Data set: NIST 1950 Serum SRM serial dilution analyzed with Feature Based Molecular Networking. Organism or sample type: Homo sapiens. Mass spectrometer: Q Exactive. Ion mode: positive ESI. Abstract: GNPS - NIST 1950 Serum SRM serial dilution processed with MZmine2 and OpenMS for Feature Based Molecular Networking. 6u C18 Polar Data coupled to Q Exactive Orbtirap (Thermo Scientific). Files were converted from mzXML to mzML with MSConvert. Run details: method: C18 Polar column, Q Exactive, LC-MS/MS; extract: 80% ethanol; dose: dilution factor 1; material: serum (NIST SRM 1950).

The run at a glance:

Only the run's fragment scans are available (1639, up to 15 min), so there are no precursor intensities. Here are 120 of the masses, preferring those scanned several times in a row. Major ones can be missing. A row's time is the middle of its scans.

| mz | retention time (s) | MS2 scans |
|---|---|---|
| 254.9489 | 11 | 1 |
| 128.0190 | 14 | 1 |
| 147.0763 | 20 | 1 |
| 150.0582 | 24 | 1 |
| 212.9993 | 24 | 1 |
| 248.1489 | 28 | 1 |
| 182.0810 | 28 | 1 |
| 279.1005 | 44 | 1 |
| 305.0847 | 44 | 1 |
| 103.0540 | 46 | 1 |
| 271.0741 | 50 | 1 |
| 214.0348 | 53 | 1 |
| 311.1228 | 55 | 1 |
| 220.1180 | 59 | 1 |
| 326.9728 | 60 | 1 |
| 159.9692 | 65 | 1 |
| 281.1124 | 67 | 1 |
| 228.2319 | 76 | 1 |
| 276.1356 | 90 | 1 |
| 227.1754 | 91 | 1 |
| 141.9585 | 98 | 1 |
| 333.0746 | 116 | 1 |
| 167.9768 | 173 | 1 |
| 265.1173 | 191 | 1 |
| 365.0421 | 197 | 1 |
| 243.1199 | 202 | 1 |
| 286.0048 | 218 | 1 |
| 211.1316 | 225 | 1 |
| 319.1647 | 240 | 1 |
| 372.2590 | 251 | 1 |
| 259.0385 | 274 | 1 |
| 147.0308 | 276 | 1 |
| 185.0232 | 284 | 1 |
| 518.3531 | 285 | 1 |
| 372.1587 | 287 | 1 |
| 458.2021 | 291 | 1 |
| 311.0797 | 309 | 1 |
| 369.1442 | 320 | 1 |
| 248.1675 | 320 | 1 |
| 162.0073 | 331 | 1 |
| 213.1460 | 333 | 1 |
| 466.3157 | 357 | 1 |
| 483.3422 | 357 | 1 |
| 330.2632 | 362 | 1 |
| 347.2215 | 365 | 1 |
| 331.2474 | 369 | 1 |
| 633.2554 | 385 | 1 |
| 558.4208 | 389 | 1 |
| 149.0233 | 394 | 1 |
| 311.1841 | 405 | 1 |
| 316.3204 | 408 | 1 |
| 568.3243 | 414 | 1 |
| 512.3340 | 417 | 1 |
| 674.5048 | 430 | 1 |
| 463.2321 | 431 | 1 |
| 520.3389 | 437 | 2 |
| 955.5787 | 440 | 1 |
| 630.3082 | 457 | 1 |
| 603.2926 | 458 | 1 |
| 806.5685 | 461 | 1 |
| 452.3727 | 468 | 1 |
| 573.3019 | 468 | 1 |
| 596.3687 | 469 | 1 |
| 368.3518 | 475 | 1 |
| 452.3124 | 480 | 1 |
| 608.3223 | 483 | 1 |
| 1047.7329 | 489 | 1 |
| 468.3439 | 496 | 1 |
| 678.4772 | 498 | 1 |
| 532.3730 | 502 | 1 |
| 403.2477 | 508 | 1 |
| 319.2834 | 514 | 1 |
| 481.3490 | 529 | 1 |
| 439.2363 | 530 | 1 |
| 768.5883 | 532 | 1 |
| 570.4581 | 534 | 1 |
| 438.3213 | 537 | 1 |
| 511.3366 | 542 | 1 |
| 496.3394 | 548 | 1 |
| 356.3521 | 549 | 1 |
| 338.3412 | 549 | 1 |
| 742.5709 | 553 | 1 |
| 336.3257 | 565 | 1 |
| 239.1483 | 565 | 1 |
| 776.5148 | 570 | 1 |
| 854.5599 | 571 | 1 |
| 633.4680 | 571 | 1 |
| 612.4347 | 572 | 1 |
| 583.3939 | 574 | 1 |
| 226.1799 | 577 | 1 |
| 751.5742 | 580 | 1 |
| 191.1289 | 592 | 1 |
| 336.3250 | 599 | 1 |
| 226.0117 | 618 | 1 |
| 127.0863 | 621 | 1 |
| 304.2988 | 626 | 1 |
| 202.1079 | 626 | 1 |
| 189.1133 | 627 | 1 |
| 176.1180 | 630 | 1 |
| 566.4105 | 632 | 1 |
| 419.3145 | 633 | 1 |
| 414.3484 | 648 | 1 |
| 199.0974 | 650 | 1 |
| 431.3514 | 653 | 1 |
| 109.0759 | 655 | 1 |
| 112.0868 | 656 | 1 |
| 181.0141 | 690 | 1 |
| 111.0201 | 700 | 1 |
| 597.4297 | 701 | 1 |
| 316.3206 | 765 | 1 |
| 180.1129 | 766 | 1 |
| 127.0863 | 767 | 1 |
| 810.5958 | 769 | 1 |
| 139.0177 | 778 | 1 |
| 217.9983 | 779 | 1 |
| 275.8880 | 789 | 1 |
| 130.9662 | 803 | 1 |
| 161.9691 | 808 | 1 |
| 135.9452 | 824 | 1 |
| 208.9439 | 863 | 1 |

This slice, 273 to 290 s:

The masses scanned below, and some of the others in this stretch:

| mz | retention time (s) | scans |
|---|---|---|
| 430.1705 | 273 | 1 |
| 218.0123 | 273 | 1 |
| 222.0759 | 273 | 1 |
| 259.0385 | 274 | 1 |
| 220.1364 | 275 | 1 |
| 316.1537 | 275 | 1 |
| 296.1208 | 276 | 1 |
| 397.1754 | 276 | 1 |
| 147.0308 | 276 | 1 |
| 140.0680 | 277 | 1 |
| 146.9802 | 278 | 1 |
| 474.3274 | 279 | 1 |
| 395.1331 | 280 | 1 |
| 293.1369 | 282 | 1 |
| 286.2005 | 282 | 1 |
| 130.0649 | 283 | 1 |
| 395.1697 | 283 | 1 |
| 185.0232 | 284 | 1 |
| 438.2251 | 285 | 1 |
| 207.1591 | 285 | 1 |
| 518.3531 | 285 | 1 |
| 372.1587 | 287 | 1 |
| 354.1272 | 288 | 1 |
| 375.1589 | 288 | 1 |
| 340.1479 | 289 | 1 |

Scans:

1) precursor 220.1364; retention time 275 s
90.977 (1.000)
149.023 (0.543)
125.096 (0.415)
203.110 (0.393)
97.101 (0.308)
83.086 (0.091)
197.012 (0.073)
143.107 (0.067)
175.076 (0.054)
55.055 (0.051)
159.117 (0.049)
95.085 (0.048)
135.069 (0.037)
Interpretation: Mass differences fit NH3 to 203.110. Ion formula probably C10H22NO2S+. This spectrum alone may not be enough to confirm it. Some main peaks are unassigned, so the spectrum may be mixed.

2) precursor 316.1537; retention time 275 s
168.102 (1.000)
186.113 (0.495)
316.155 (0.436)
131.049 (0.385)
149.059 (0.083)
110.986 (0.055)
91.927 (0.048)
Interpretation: Assigned ions: 186.113 C9H16NO3+, 168.102 C9H14NO2+, 131.049 C9H7O+. The ion is C18H22NO4+. Estimated probability 1.00.

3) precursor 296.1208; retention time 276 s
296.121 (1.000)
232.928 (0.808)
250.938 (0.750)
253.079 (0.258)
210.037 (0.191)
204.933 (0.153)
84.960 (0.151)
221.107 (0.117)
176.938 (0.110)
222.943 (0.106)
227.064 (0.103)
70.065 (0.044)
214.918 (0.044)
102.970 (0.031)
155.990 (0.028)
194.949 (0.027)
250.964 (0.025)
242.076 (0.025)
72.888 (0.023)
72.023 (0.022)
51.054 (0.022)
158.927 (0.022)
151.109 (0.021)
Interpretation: Fragment formulas: 253.079 C15H13N2S+, 221.107 C15H13N2+, 210.037 C13H8NS+. The ion is C17H18N3S+. Some main peaks are unassigned, so the spectrum may be mixed.

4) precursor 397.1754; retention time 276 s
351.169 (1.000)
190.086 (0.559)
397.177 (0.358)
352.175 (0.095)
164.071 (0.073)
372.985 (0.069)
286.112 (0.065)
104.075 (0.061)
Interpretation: Fragments: 351.169 C21H23N2O3+, 190.086 C11H12NO2+, 164.071 C9H10NO2+. Benazeprilat, O=C(O)CN1C(=O)C(NC(CCc2ccccc2)C(=O)O)CCc2ccccc21 or a close isomer (C22H24N2O5, [M+H]+). Estimated probability 0.97. Likely class: Carboxylic acids and derivatives.

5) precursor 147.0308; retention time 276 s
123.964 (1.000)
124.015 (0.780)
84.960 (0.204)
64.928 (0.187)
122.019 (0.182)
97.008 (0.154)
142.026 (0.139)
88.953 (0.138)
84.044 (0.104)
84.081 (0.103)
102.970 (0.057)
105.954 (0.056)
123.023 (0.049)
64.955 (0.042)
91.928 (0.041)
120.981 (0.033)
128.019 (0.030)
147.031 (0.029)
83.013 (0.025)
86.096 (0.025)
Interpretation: Fragments with one fitting formula: 84.044 C4H6NO+.

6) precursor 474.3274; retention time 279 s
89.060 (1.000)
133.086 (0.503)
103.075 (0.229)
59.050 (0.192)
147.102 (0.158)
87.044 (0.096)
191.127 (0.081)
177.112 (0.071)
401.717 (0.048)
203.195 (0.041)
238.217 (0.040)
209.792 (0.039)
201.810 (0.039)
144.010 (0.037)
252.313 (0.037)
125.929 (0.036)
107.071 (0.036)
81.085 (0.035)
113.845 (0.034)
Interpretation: Peaks explained: 133.086 C6H13O3+, 89.060 C4H9O2+. Likely formula C21H44O10 ([M+NH4]+, ion C21H48NO10+). Estimated probability 0.98. Likely class: Organooxygen compounds.
Possible structures for C21H44O10 [M+NH4]+ (probability): 0.12 CCOCCOCCOCCOCCOCCOCCOCCOCCOCCOC; 0.88 not listed

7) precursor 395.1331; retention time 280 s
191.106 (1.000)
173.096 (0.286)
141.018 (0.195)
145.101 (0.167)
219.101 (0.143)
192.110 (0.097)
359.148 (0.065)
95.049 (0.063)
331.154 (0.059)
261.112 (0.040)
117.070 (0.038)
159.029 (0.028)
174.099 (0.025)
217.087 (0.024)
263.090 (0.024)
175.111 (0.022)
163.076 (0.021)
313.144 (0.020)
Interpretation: Assigned ions: 191.106 C12H15O2+, 173.096 C12H13O+, 141.018 C6H5O4+. The ion is C19H23O9+. Estimated probability 0.92.
Possible structures for C19H24O10 [M+H-H2O]+ (probability): 0.30 CC(Cc1ccc(C(C)C(=O)OC2OC(C(=O)O)C(O)C(O)C2O)cc1)C(=O)O; 0.70 not listed

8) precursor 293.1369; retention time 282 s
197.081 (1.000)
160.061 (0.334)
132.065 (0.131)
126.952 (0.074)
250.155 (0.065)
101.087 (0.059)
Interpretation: Fragments with one fitting formula: 132.065 C5H10NO3+.

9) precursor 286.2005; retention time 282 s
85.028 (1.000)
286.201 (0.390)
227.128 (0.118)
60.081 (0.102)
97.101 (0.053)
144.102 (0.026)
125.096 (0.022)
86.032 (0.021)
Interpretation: The ion is C15H28NO4+. Estimated probability 1.00. Likely class: Fatty Acyls.

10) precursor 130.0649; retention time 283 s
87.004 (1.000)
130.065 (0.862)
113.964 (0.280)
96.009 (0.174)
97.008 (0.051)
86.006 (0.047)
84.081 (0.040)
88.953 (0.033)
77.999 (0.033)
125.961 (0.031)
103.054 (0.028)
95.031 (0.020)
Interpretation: The ion is C9H8N+. May be an in-source fragment. Some main peaks are unassigned, so the spectrum may be mixed.

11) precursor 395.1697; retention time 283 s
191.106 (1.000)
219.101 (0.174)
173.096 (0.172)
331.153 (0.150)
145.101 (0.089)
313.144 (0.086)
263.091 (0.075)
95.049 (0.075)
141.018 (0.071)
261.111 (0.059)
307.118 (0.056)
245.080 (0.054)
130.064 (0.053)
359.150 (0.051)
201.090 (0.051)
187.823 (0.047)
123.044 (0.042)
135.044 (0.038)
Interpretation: Assigned product ions: 331.153 C19H23O5+, 313.144 C19H21O4+, 219.101 C13H15O3+, 191.106 C12H15O2+, 173.096 C12H13O+, 145.101 C11H13+. Likely formula C20H26O8 ([M+H]+, ion C20H27O8+). Estimated probability 0.93.

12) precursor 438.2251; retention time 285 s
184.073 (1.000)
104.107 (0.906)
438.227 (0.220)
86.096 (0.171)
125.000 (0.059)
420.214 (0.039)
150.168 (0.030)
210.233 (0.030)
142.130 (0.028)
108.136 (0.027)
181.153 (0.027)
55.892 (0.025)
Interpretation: Fragment formulas: 184.073 C5H15NO4P+, 104.107 C5H14NO+, 86.096 C5H12N+. Likely formula C19H36NO8P ([M+H]+, ion C19H37NO8P+). Estimated probability 0.83. Likely class: Glycerophospholipids.

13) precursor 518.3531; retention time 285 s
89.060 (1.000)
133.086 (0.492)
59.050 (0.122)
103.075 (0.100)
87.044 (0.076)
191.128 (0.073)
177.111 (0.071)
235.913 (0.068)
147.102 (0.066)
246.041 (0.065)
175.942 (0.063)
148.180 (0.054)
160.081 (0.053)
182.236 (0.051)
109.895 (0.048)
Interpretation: Fragment formulas: 133.086 C6H13O3+, 103.075 C5H11O2+, 89.060 C4H9O2+, 59.050 C3H7O+. Likely formula C23H48O11 ([M+NH4]+, ion C23H52NO11+). Estimated probability 0.95. Likely class: Organooxygen compounds.

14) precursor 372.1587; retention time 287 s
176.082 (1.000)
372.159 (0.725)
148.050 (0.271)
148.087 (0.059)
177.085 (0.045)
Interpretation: Assigned ions: 176.082 C9H10N3O+, 148.087 C8H10N3+, 148.050 C7H6N3O+. C19H22ClN5O, seen as [M+H]+; assigned to Trazodone, O=c1n(CCCN2CCN(c3cccc(Cl)c3)CC2)nc2ccccn12. Estimated probability 1.00.
Possible structures for C19H22ClN5O [M+H]+ (probability): 1.00 Trazodone, O=c1n(CCCN2CCN(c3cccc(Cl)c3)CC2)nc2ccccn12; 0.00 not listed

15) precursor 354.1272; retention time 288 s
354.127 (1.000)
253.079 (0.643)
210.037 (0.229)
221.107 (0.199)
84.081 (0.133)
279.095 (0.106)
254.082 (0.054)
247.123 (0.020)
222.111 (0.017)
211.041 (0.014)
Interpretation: Peaks explained: 279.095 C17H15N2S+, 253.079 C15H13N2S+, 221.107 C15H13N2+, 210.037 C13H8NS+, 84.081 C5H10N+. Likely formula C19H19N3O2S ([M+H]+, ion C19H20N3O2S+). Estimated probability 0.99. Likely class: Benzothiazepines.
Possible structures for C19H19N3O2S [M+H]+ (probability): 0.20 O=C(O)CN1CCN(C2=Nc3ccccc3Sc3ccccc32)CC1 (in silico); 0.80 not listed

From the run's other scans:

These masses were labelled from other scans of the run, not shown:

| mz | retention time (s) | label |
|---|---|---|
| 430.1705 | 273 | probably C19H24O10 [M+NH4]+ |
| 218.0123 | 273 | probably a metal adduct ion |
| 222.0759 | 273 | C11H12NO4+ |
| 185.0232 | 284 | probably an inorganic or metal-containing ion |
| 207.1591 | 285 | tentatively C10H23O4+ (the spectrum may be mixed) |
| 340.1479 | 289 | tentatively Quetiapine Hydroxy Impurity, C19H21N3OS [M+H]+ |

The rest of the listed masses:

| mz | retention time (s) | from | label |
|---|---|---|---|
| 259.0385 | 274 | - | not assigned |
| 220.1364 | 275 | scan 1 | tentatively C10H22NO2S+ (the spectrum may be mixed) |
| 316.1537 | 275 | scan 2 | C18H22NO4+ |
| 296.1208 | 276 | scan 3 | probably C17H18N3S+ (the spectrum may be mixed) |
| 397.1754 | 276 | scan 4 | Benazeprilat or an isomer, C22H24N2O5 [M+H]+ |
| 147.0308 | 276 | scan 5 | not assigned |
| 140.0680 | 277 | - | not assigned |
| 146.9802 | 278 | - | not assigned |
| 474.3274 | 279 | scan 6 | probably C21H44O10 [M+NH4]+ |
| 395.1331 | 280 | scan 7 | C19H23O9+ |
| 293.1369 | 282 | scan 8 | not assigned |
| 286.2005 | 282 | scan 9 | C15H28NO4+ |
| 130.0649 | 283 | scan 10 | probably C9H8N+ (the spectrum may be mixed) |
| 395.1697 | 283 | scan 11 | probably C20H26O8 [M+H]+ |
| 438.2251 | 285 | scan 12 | probably C19H36NO8P [M+H]+ |
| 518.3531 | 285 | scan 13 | probably C23H48O11 [M+NH4]+ |
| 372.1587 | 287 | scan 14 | Trazodone, C19H22ClN5O [M+H]+ |
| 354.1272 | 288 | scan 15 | probably C19H19N3O2S [M+H]+ |
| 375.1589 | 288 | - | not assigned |